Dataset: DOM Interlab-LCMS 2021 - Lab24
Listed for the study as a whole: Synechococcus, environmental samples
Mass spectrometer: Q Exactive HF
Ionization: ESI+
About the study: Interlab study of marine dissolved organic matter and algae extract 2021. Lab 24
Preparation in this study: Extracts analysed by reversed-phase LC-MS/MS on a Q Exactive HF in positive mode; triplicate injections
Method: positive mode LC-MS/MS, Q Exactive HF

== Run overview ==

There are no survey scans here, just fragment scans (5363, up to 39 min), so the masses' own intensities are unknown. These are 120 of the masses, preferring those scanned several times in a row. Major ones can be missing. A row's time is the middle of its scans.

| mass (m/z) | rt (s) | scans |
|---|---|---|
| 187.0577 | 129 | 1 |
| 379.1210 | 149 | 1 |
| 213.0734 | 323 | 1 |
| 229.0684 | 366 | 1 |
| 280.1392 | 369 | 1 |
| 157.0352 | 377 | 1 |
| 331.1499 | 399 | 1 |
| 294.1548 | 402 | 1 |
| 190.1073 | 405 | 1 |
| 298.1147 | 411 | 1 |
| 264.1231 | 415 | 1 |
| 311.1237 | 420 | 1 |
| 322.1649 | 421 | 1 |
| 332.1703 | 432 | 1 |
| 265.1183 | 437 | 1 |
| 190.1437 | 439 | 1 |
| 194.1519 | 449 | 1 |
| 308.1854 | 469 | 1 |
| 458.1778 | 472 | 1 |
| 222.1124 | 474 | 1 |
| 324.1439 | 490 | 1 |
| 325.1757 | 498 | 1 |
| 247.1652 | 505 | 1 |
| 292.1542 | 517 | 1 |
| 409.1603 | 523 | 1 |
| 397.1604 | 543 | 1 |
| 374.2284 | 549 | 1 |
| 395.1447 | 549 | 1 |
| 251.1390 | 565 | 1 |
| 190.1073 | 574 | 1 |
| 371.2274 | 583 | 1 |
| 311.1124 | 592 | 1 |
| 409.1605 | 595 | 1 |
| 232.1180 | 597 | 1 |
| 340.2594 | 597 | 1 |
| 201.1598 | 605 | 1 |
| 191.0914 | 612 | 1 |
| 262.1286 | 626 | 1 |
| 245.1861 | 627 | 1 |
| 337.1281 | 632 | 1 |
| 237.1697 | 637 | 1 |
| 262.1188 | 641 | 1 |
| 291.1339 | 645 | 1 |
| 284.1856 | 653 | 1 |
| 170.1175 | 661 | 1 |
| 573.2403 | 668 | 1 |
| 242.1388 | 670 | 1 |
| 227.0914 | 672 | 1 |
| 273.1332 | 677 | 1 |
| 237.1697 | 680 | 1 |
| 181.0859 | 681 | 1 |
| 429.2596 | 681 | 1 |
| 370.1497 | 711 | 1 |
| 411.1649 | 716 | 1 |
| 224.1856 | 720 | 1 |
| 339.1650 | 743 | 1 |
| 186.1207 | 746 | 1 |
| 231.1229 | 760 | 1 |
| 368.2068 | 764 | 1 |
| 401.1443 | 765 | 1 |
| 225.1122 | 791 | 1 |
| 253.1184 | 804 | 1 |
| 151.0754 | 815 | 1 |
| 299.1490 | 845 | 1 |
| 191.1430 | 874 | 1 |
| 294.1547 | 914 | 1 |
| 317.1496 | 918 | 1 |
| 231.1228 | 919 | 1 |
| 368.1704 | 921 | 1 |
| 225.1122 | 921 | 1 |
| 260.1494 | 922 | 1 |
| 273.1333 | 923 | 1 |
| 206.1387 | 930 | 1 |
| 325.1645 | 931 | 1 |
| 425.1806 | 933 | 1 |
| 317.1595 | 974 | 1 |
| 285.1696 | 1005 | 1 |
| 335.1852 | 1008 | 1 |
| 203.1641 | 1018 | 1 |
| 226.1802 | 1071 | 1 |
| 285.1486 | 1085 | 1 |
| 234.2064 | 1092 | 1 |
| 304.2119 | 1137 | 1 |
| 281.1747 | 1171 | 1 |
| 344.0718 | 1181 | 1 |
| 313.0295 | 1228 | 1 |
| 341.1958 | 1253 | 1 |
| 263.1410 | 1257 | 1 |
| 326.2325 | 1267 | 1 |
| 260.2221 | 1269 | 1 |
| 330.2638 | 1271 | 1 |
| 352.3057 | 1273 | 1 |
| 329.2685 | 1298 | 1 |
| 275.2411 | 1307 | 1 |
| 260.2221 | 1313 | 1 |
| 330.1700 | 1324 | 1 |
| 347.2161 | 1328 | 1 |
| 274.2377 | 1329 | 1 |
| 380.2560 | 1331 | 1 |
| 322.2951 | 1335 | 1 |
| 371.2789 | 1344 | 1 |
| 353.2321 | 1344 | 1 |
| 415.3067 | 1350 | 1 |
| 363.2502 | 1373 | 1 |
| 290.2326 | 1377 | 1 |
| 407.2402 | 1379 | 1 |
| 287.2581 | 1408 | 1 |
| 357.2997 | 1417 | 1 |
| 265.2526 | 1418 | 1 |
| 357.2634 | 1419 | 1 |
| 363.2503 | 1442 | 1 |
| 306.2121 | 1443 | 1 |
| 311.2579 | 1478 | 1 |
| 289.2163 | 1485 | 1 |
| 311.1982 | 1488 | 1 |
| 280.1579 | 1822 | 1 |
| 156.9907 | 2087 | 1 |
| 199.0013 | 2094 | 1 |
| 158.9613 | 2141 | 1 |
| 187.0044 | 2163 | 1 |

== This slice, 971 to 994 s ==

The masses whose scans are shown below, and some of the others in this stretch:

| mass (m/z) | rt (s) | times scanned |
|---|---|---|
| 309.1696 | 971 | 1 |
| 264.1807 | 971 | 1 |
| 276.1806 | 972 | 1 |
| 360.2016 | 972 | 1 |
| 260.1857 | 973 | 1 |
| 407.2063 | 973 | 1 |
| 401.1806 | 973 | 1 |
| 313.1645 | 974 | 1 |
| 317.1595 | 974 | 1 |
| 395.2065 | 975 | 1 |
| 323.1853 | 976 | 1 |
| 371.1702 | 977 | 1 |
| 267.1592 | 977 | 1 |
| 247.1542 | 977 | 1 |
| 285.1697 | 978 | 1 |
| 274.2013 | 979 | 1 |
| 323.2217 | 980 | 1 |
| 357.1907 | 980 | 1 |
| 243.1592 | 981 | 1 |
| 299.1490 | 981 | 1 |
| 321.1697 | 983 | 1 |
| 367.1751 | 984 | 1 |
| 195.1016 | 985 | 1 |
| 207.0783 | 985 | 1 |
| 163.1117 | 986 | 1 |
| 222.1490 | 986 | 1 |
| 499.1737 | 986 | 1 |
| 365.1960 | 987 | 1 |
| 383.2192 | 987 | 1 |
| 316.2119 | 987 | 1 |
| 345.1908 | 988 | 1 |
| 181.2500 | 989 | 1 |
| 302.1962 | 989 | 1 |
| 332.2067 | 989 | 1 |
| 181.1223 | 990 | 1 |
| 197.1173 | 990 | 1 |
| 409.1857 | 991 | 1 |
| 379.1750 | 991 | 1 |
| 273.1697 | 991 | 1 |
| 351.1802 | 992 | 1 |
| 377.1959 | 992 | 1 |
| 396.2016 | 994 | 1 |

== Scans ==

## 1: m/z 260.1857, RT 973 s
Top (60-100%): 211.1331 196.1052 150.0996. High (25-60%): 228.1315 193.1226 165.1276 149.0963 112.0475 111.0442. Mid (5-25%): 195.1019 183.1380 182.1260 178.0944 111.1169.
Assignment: C13H26NO4+; most likely C13H22O4 as [M+NH4]+. No structure assigned. Much of the strong signal is not assigned to this ion.

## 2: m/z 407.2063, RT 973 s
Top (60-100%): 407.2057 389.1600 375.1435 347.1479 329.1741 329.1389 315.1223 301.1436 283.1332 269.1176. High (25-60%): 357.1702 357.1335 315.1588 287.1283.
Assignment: C22H31O7+; most likely C22H30O7 as [M+H]+. No structure assigned. Estimated probability 0.89.
Assigned peaks: 287.1283: C17H19O4+ loss of C5H12O3 | 301.1436: C18H21O4+ loss of C4H10O3 | 315.1588: C19H23O4+ loss of C3H8O3 | 329.1389: C19H21O5+ | 329.1741: C20H25O4+ loss of C2H6O3 | 357.1702: C21H25O5+ | 407.2057: C22H31O7+ (precursor)

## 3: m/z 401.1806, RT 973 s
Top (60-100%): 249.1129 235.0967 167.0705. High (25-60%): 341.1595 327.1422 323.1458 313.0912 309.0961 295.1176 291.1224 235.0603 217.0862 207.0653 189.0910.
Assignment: C19H29O9+; most likely C19H28O9 as [M+H]+. No structure assigned. Estimated probability 0.87.
Assigned peaks: 167.0705: C9H11O3+ | 189.0910: C12H13O2+ | 207.0653: C11H11O4+ loss of C8H18O5 | 217.0862: C13H13O3+ | 235.0967: C13H15O4+ loss of C6H14O5 | 249.1129: C14H17O4+ loss of C5H12O5 | 291.1224: C16H19O5+ | 295.1176: C15H19O6+ loss of C4H10O3 | 313.0912: C14H17O8+ loss of C5H12O | 341.1595: C17H25O7+ loss of C2H4O2

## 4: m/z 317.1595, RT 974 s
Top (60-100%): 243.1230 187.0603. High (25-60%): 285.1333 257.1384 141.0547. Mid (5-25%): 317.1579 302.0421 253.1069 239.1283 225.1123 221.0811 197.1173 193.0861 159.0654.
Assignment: C15H25O7+; most likely C15H24O7 as [M+H]+. No structure assigned. Estimated probability 0.73.
Assigned peaks: 141.0547: C7H9O3+ loss of C8H16O4 | 159.0654: C7H11O4+ loss of C8H14O3 | 187.0603: C8H11O5+ loss of C7H14O2 | 197.1173: C11H17O3+ loss of C4H8O4 | 221.0811: C12H13O4+ | 225.1123: C12H17O4+ loss of C3H8O3 | 239.1283: C13H19O4+ loss of C2H6O3 | 243.1230: C12H19O5+ loss of C3H6O2 | 253.1069: C13H17O5+ | 257.1384: C13H21O5+ loss of C2H4O2 | 285.1333: C14H21O6+ loss of CH4O | 317.1579: C15H25O7+ (precursor)

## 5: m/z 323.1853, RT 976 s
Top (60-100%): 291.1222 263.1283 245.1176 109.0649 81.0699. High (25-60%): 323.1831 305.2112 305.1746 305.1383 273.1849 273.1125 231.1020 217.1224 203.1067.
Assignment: Composition C18H27O5+; not identified further. This ion alone may not settle the call. Estimated probability 0.90.
Assigned peaks: 81.0699: C6H9+ | 109.0649: C7H9O+ | 203.1067: C13H15O2+ loss of C5H12O3 | 217.1224: C14H17O2+ loss of C4H10O3 | 245.1176: C15H17O3+ | 263.1283: C15H19O4+ loss of C3H8O | 305.1746: C18H25O4+ loss of H2O | 323.1831: C18H27O5+ (precursor)

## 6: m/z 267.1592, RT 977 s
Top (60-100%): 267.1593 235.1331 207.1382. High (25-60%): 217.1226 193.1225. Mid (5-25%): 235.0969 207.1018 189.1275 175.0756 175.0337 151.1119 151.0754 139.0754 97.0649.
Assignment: Level 3: related to the [M+H]+ ion of Methyl jasmonate, CCC=CCC1C(=O)CCC1CC(=O)OC, with +C2H2O (+42.0106 Da). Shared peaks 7, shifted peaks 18. Likely C15H22O4, observed as [M+H]+. The link is tentative.
Assigned peaks: 97.0649: C6H9O+ loss of C9H14O3 | 139.0754: C8H11O2+ loss of C7H12O2 | 151.0754: C9H11O2+ loss of C6H12O2 | 151.1119: C10H15O+ loss of C5H8O3 | 189.1275: C13H17O+ loss of C2H6O3 | 193.1225: C12H17O2+ loss of C3H6O2 | 207.1018: C12H15O3+ loss of C3H8O | 207.1382: C13H19O2+ loss of C2H4O2 | 217.1226: C14H17O2+ | 235.1331: C14H19O3+ loss of CH4O | 267.1593: C15H23O4+ (precursor)

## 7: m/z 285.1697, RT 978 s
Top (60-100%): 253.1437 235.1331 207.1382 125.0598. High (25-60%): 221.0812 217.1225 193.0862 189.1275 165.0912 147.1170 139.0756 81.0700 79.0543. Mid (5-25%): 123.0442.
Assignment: C15H25O5+; most likely C15H24O5 as [M+H]+. No structure assigned. Estimated probability 0.92.
Assigned peaks: 79.0543: C6H7+ | 81.0700: C6H9+ | 123.0442: C7H7O2+ loss of C8H18O3 | 125.0598: C7H9O2+ loss of C8H16O3 | 139.0756: C8H11O2+ loss of C7H14O3 | 147.1170: C11H15+ loss of C4H10O5 | 165.0912: C10H13O2+ loss of C5H12O3 | 189.1275: C13H17O+ | 207.1382: C13H19O2+ loss of C2H6O3 | 217.1225: C14H17O2+ | 235.1331: C14H19O3+ | 253.1437: C14H21O4+ loss of CH4O

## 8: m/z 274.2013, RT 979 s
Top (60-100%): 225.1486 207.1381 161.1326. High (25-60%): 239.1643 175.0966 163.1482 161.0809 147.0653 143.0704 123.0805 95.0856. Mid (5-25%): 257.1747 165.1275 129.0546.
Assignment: Composition C14H28NO4+; not identified further. Estimated probability 1.00.
Assigned peaks: 95.0856: C7H11+ loss of C7H17NO4 | 123.0805: C8H11O+ | 129.0546: C6H9O3+ loss of C8H19NO | 143.0704: C7H11O3+ loss of C7H17NO | 147.0653: C6H11O4+ loss of C8H17N | 161.0809: C7H13O4+ loss of C7H15N | 161.1326: C12H17+ | 163.1482: C12H19+ | 165.1275: C11H17O+ | 175.0966: C8H15O4+ loss of C6H13N | 207.1381: C13H19O2+ | 225.1486: C13H21O3+ | 239.1643: C14H23O3+ loss of H2O + NH3 | 257.1747: C14H25O4+ loss of NH3

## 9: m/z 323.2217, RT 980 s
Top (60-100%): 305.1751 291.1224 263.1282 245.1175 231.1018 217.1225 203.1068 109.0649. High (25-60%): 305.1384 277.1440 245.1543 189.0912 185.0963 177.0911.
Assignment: Composition C19H31O4+; not identified further. A better scan would help confirm this.

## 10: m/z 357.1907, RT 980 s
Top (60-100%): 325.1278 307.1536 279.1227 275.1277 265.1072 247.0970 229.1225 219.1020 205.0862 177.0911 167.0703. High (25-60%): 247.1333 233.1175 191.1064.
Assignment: C18H29O7+; most likely C18H28O7 as [M+H]+. No structure assigned. Estimated probability 0.72.
Assigned peaks: 167.0703: C9H11O3+ loss of C9H18O4 | 177.0911: C11H13O2+ loss of C7H16O5 | 191.1064: C12H15O2+ loss of C6H14O5 | 229.1225: C15H17O2+ | 247.1333: C15H19O3+ | 275.1277: C16H19O4+ | 279.1227: C15H19O5+ | 307.1536: C17H23O5+

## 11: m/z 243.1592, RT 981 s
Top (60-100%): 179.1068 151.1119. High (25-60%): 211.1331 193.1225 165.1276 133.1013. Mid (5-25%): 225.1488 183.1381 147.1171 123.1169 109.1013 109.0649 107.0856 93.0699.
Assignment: Composition C13H23O4+; not identified further. Estimated probability 1.00.
Assigned peaks: 93.0699: C7H9+ loss of C6H14O4 | 107.0856: C8H11+ loss of C5H12O4 | 109.0649: C7H9O+ loss of C6H14O3 | 109.1013: C8H13+ loss of C5H10O4 | 123.1169: C9H15+ loss of C4H8O4 | 133.1013: C10H13+ | 147.1171: C11H15+ | 151.1119: C10H15O+ loss of C3H8O3 | 165.1276: C11H17O+ loss of C2H6O3 | 179.1068: C11H15O2+ | 183.1381: C11H19O2+ loss of C2H4O2 | 193.1225: C12H17O2+ | 211.1331: C12H19O3+ loss of CH4O | 225.1488: C13H21O3+ loss of H2O

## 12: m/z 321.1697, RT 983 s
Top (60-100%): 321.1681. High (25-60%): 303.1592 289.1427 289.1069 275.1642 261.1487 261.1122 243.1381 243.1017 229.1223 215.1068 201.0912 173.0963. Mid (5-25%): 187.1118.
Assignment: Tentative composition C18H25O5+. Estimated probability 0.80.
Assigned peaks: 173.0963: C12H13O+ loss of C6H12O4 | 187.1118: C13H15O+ loss of C5H10O4 | 201.0912: C13H13O2+ loss of C5H12O3 | 215.1068: C14H15O2+ loss of C4H10O3 | 229.1223: C15H17O2+ loss of C3H8O3 | 243.1017: C15H15O3+ | 243.1381: C16H19O2+ loss of C2H6O3 | 261.1122: C15H17O4+ loss of C3H8O | 261.1487: C16H21O3+ loss of C2H4O2 | 275.1642: C17H23O3+ loss of CH2O2 | 289.1427: C17H21O4+ loss of CH4O | 303.1592: C18H23O4+ loss of H2O | 321.1681: C18H25O5+ (precursor)

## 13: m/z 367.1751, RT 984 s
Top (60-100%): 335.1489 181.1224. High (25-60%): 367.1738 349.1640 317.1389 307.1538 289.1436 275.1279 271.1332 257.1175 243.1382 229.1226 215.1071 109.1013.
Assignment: C19H27O7+; most likely C19H26O7 as [M+H]+. No structure assigned. Estimated probability 0.95.
Assigned peaks: 109.1013: C8H13+ | 181.1224: C11H17O2+ loss of C8H10O5 | 215.1071: C14H15O2+ loss of C5H12O5 | 229.1226: C15H17O2+ loss of C4H10O5 | 243.1382: C16H19O2+ loss of C3H8O5 | 257.1175: C16H17O3+ | 271.1332: C17H19O3+ | 275.1279: C16H19O4+ loss of C3H8O3 | 289.1436: C17H21O4+ loss of C2H6O3 | 307.1538: C17H23O5+ loss of C2H4O2 | 317.1389: C18H21O5+ | 335.1489: C18H23O6+ loss of CH4O | 349.1640: C19H25O6+ loss of H2O | 367.1738: C19H27O7+ (precursor)

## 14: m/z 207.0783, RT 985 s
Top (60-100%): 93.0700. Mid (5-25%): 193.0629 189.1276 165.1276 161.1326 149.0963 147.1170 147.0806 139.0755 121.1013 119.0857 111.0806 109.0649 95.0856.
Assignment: C10H16KO2+; most likely C10H16O2 as [M+K]+. No structure assigned. This ion alone may not settle the call. Estimated probability 0.79.
Assigned peaks: 93.0700: C7H9+ loss of C3H7KO2 | 95.0856: C7H11+ loss of C3H5KO2 | 109.0649: C7H9O+ loss of C3H7KO | 111.0806: C7H11O+ loss of C3H5KO | 119.0857: C9H11+ | 121.1013: C9H13+ loss of CH3KO2 | 139.0755: C8H11O2+ loss of C2H5K | 149.0963: C10H13O+ | 193.0629: C9H14KO2+ loss of CH2

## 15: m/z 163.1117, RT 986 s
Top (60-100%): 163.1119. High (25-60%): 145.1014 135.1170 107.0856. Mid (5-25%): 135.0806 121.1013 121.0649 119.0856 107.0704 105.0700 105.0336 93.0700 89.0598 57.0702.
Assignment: Composition C11H15O+; not identified further. Estimated probability 1.00.
Assigned peaks: 57.0702: C4H9+ loss of C7H6O | 93.0700: C7H9+ loss of C4H6O | 105.0336: C7H5O+ loss of C4H10 | 105.0700: C8H9+ loss of C3H6O | 107.0856: C8H11+ loss of C3H4O | 119.0856: C9H11+ loss of C2H4O | 121.0649: C8H9O+ loss of C3H6 | 121.1013: C9H13+ loss of C2H2O | 135.0806: C9H11O+ loss of C2H4 | 135.1170: C10H15+ loss of CO | 145.1014: C11H13+ loss of H2O | 163.1119: C11H15O+ (precursor)

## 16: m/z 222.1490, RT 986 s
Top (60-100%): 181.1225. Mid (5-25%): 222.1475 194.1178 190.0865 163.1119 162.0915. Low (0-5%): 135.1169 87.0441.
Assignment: Tentative composition C13H20NO2+. Estimated probability 0.85.
Assigned peaks: 135.1169: C10H15+ loss of C3H5NO2 | 162.0915: C10H12NO+ loss of C3H8O | 163.1119: C11H15O+ loss of C2H5NO | 181.1225: C11H17O2+ loss of C2H3N | 194.1178: C11H16NO2+ loss of C2H4 | 222.1475: C13H20NO2+ (precursor)

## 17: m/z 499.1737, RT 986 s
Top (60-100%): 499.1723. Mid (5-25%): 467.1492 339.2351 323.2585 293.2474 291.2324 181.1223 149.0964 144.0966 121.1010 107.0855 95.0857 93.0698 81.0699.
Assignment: Ranked ion formulas (unconfirmed): C24H36O5PS2+ 0.42. Fragments with one fitting formula: 149.0964 C10H13O+, 121.1010 C9H13+, 107.0855 C8H11+, 95.0857 C7H11+, 93.0698 C7H9+, 81.0699 C6H9+.

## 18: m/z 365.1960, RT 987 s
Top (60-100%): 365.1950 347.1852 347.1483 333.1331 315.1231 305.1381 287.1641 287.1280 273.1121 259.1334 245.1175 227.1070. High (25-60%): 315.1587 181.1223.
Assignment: C20H29O6+; most likely C20H28O6 as [M+H]+. No structure assigned. Estimated probability 0.90.
Assigned peaks: 181.1223: C11H17O2+ loss of C9H12O4 | 245.1175: C15H17O3+ loss of C5H12O3 | 259.1334: C16H19O3+ loss of C4H10O3 | 287.1280: C17H19O4+ | 287.1641: C18H23O3+ loss of C2H6O3 | 305.1381: C17H21O5+ loss of C3H8O | 315.1587: C19H23O4+ | 347.1852: C20H27O5+ loss of H2O | 365.1950: C20H29O6+ (precursor)

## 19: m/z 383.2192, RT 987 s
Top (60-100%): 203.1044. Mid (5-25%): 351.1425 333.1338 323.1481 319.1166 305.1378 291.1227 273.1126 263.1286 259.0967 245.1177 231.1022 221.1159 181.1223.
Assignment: Composition C22H32NaO4+; not identified further. Estimated probability 0.99.
Assigned peaks: 181.1223: C11H17O2+ | 203.1044: C11H16NaO2+ loss of C11H16O2 | 221.1159: C11H18NaO3+ loss of C11H14O | 231.1022: C14H15O3+ loss of C8H17NaO | 245.1177: C15H17O3+ loss of C7H15NaO | 263.1286: C15H19O4+ loss of C7H13Na

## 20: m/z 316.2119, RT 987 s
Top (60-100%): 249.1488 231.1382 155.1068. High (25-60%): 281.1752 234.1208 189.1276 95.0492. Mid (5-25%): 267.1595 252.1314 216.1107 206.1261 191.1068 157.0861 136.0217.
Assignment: C16H30NO5+; most likely C16H26O5 as [M+NH4]+. No structure assigned. Estimated probability 0.96.
Assigned peaks: 95.0492: C6H7O+ | 155.1068: C9H15O2+ loss of C7H15NO3 | 157.0861: C8H13O3+ loss of C8H17NO2 | 189.1276: C13H17O+ | 231.1382: C15H19O2+ | 249.1488: C15H21O3+ | 267.1595: C15H23O4+ | 281.1752: C16H25O4+ loss of H2O + NH3

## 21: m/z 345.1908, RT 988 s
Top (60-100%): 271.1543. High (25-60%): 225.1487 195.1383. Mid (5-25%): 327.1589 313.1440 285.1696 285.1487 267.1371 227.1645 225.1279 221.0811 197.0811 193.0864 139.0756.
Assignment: C17H29O7+; most likely C17H28O7 as [M+H]+. No structure assigned. Estimated probability 0.81.
Assigned peaks: 139.0756: C8H11O2+ | 195.1383: C12H19O2+ loss of C5H10O5 | 197.0811: C10H13O4+ loss of C7H16O3 | 225.1279: C16H17O+ | 225.1487: C13H21O3+ loss of C4H8O4 | 227.1645: C13H23O3+ loss of C4H6O4 | 271.1543: C14H23O5+ loss of C3H6O2 | 285.1696: C15H25O5+ loss of C2H4O2

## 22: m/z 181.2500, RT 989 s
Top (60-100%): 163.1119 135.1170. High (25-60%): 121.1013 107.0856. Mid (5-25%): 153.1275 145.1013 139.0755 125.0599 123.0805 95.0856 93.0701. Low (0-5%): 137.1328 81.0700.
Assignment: Unassigned.

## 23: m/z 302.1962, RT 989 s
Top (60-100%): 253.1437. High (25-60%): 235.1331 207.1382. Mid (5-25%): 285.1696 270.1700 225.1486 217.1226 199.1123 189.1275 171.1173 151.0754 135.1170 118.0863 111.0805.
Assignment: Composition C15H28NO5+; not identified further. Estimated probability 1.00.
Assigned peaks: 111.0805: C7H11O+ loss of C8H17NO4 | 135.1170: C10H15+ loss of C5H13NO5 | 151.0754: C9H11O2+ | 171.1173: C13H15+ | 189.1275: C13H17O+ | 199.1123: C14H15O+ | 207.1382: C13H19O2+ | 217.1226: C14H17O2+ | 225.1486: C13H21O3+ loss of C2H7NO2 | 235.1331: C14H19O3+ | 253.1437: C14H21O4+ | 270.1700: C14H24NO4+ loss of CH4O | 285.1696: C15H25O5+ loss of NH3

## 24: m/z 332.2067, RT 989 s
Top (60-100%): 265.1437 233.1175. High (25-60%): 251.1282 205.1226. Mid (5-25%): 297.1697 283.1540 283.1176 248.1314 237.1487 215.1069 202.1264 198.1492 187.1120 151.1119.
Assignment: C16H30NO6+; most likely C16H26O6 as [M+NH4]+. No structure assigned. Estimated probability 0.95.
Assigned peaks: 151.1119: C10H15O+ loss of C6H15NO5 | 187.1120: C13H15O+ | 198.1492: C11H20NO2+ loss of C5H10O4 | 205.1226: C13H17O2+ | 215.1069: C14H15O2+ | 233.1175: C14H17O3+ | 237.1487: C14H21O3+ | 251.1282: C14H19O4+ | 265.1437: C15H21O4+ | 283.1540: C15H23O5+ | 297.1697: C16H25O5+ loss of H2O + NH3

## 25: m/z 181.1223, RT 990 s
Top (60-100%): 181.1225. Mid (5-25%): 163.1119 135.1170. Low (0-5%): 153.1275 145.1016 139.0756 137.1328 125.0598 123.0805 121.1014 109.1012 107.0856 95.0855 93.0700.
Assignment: [M+H]+, C11H16O2, CC1(C)CCCC2(C)OC(=O)C=C12, Dihydroactinidiolide [level 2]. Class: Organoheterocyclic compounds > Benzofurans.
Assigned peaks: 93.0700: C7H9+ loss of C4H8O2 | 95.0855: C7H11+ loss of C4H6O2 | 107.0856: C8H11+ loss of C3H6O2 | 109.1012: C8H13+ loss of C3H4O2 | 121.1014: C9H13+ loss of C2H4O2 | 123.0805: C8H11O+ loss of C3H6O | 125.0598: C7H9O2+ loss of C4H8 | 135.1170: C10H15+ loss of CH2O2 | 137.1328: C10H17+ loss of CO2 | 139.0756: C8H11O2+ loss of C3H6 | 145.1016: C11H13+ loss of 2 H2O | 153.1275: C10H17O+ loss of CO | 163.1119: C11H15O+ loss of H2O | 181.1225: C11H17O2+ (precursor)

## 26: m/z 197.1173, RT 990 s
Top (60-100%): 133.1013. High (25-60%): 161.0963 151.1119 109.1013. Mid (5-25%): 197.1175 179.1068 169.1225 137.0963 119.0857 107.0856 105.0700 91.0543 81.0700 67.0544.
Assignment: Level 3: related to the [M+H-H2O]+ ion of Sebacic acid, O=C(O)CCCCCCCCC(=O)O, with +C (+12.0000 Da). (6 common, 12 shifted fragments) Ion formula C11H17O3+. The formula is firmer than the structure.
Assigned peaks: 67.0544: C5H7+ loss of C6H10O3 | 81.0700: C6H9+ loss of C5H8O3 | 91.0543: C7H7+ loss of C4H10O3 | 105.0700: C8H9+ loss of C3H8O3 | 107.0856: C8H11+ loss of C3H6O3 | 109.1013: C8H13+ loss of C3H4O3 | 119.0857: C9H11+ loss of C2H6O3 | 133.1013: C10H13+ loss of CH2O2 + H2O | 151.1119: C10H15O+ loss of CH2O2 | 161.0963: C11H13O+ loss of 2 H2O | 169.1225: C10H17O2+ loss of CO | 179.1068: C11H15O2+ loss of H2O | 197.1175: C11H17O3+ (precursor)

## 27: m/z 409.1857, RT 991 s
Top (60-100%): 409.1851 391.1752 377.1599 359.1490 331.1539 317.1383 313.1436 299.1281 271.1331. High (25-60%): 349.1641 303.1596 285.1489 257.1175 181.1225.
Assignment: C21H29O8+; most likely C21H28O8 as [M+H]+. No structure assigned. Estimated probability 0.93.
Assigned peaks: 181.1225: C11H17O2+ | 257.1175: C16H17O3+ loss of C5H12O5 | 271.1331: C17H19O3+ loss of C4H10O5 | 285.1489: C18H21O3+ loss of C3H8O5 | 299.1281: C18H19O4+ | 303.1596: C18H23O4+ loss of C3H6O4 | 313.1436: C19H21O4+ | 317.1383: C18H21O5+ loss of C3H8O3 | 331.1539: C19H23O5+ loss of C2H6O3 | 349.1641: C19H25O6+ loss of C2H4O2 | 359.1490: C20H23O6+ | 377.1599: C20H25O7+ loss of CH4O | 391.1752: C21H27O7+ loss of H2O | 409.1851: C21H29O8+ (precursor)

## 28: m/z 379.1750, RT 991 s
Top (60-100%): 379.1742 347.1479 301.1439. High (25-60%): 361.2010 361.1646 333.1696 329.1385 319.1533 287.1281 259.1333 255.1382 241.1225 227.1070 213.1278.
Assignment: C20H27O7+; most likely C20H26O7 as [M+H]+. No structure assigned. Estimated probability 0.87.
Assigned peaks: 213.1278: C15H17O+ loss of C5H10O6 | 227.1070: C15H15O2+ loss of C5H12O5 | 241.1225: C16H17O2+ loss of C4H10O5 | 255.1382: C17H19O2+ loss of C3H8O5 | 259.1333: C16H19O3+ loss of C4H8O4 | 287.1281: C17H19O4+ loss of C3H8O3 | 301.1439: C18H21O4+ loss of C2H6O3 | 319.1533: C18H23O5+ loss of C2H4O2 | 329.1385: C19H21O5+ | 333.1696: C19H25O5+ loss of CH2O2 | 361.1646: C20H25O6+ loss of H2O | 379.1742: C20H27O7+ (precursor)

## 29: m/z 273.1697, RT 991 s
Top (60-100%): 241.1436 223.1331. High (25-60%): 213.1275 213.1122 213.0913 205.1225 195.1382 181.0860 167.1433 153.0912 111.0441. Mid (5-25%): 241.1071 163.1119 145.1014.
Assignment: C14H25O5+; most likely C14H24O5 as [M+H]+. No structure assigned. Estimated probability 0.94.
Assigned peaks: 111.0441: C6H7O2+ loss of C8H18O3 | 145.1014: C11H13+ | 153.0912: C9H13O2+ loss of C5H12O3 | 163.1119: C11H15O+ | 167.1433: C11H19O+ loss of C3H6O4 | 195.1382: C12H19O2+ loss of C2H6O3 | 205.1225: C13H17O2+ | 213.1122: C11H17O4+ loss of C3H8O | 223.1331: C13H19O3+ | 241.1436: C13H21O4+ loss of CH4O

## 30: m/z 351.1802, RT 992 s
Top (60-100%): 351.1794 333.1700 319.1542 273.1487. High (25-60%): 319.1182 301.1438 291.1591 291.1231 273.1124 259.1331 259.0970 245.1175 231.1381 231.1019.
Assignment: C19H27O6+; most likely C19H26O6 as [M+H]+. No structure assigned. Estimated probability 0.87.
Assigned peaks: 231.1019: C14H15O3+ loss of C5H12O3 | 231.1381: C15H19O2+ loss of C4H8O4 | 245.1175: C15H17O3+ loss of C4H10O3 | 259.1331: C16H19O3+ loss of C3H8O3 | 273.1124: C16H17O4+ | 273.1487: C17H21O3+ loss of C2H6O3 | 291.1231: C16H19O5+ loss of C3H8O | 291.1591: C17H23O4+ loss of C2H4O2 | 301.1438: C18H21O4+ | 319.1542: C18H23O5+ loss of CH4O | 333.1700: C19H25O5+ loss of H2O | 351.1794: C19H27O6+ (precursor)

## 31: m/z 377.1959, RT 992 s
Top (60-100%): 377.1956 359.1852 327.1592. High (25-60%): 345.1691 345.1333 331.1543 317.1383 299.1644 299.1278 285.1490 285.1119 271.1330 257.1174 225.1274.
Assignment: C21H29O6+; most likely C21H28O6 as [M+H]+. No structure assigned. Estimated probability 0.89.
Assigned peaks: 225.1274: C16H17O+ loss of C5H12O5 | 257.1174: C16H17O3+ loss of C5H12O3 | 271.1330: C17H19O3+ loss of C4H10O3 | 285.1490: C18H21O3+ loss of C3H8O3 | 299.1278: C18H19O4+ | 299.1644: C19H23O3+ loss of C2H6O3 | 317.1383: C18H21O5+ loss of C3H8O | 327.1592: C20H23O4+ | 331.1543: C19H23O5+ loss of C2H6O | 345.1691: C20H25O5+ loss of CH4O | 359.1852: C21H27O5+ loss of H2O | 377.1956: C21H29O6+ (precursor)

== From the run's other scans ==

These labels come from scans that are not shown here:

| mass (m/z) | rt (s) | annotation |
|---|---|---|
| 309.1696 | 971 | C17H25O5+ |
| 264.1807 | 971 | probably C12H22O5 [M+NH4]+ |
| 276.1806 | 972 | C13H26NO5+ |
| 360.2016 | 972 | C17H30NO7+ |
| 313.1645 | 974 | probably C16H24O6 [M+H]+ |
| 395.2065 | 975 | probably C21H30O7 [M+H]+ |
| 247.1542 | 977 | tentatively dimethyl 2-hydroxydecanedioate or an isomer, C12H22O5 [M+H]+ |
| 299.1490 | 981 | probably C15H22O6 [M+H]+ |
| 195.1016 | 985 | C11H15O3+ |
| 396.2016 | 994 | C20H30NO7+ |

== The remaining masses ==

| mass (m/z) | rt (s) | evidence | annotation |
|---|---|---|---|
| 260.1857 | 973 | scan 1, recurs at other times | probably C13H22O4 [M+NH4]+ (the spectrum may be mixed) (perhaps background, or a peak's tail) |
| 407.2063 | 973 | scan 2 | probably C22H30O7 [M+H]+ |
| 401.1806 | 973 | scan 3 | probably C19H28O9 [M+H]+ |
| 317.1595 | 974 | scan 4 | probably C15H24O7 [M+H]+ |
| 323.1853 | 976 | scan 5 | probably C18H27O5+ |
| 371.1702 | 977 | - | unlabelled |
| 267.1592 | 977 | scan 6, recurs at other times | probably C15H22O4 [M+H]+ (perhaps background, or a peak's tail) |
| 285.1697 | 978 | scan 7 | probably C15H24O5 [M+H]+ |
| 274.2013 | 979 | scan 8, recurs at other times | C14H28NO4+ (perhaps background, or a peak's tail) |
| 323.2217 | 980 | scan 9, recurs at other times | probably C19H31O4+ (perhaps background, or a peak's tail) |
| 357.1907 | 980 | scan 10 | probably C18H28O7 [M+H]+ |
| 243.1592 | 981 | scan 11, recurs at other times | C13H23O4+ (perhaps background, or a peak's tail) |
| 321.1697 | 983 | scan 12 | tentatively C18H25O5+ |
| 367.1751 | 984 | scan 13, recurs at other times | probably C19H26O7 [M+H]+ (perhaps background, or a peak's tail) |
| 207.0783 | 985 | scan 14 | probably C10H16O2 [M+K]+ |
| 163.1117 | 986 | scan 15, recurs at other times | C11H15O+ (perhaps background, or a peak's tail) |
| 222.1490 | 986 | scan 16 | tentatively C13H20NO2+ |
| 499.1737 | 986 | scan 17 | unlabelled |
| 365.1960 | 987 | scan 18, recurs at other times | probably C20H28O6 [M+H]+ (perhaps background, or a peak's tail) |
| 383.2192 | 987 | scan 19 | C22H32NaO4+ |
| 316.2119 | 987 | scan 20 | probably C16H26O5 [M+NH4]+ |
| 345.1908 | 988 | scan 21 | probably C17H28O7 [M+H]+ |
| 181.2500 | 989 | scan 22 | unlabelled |
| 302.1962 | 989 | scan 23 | C15H28NO5+ |
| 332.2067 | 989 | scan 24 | probably C16H26O6 [M+NH4]+ |
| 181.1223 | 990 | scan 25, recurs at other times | putatively Dihydroactinidiolide, C11H16O2 [M+H]+ (perhaps background, or a peak's tail) |
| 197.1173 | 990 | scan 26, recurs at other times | C11H17O3+ (perhaps background, or a peak's tail) |
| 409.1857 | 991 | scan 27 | probably C21H28O8 [M+H]+ |
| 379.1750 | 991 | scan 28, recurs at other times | probably C20H26O7 [M+H]+ (perhaps background, or a peak's tail) |
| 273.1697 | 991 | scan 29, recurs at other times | probably C14H24O5 [M+H]+ (perhaps background, or a peak's tail) |
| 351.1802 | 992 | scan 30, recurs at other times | probably C19H26O6 [M+H]+ (perhaps background, or a peak's tail) |
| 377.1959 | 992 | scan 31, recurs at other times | probably C21H28O6 [M+H]+ (perhaps background, or a peak's tail) |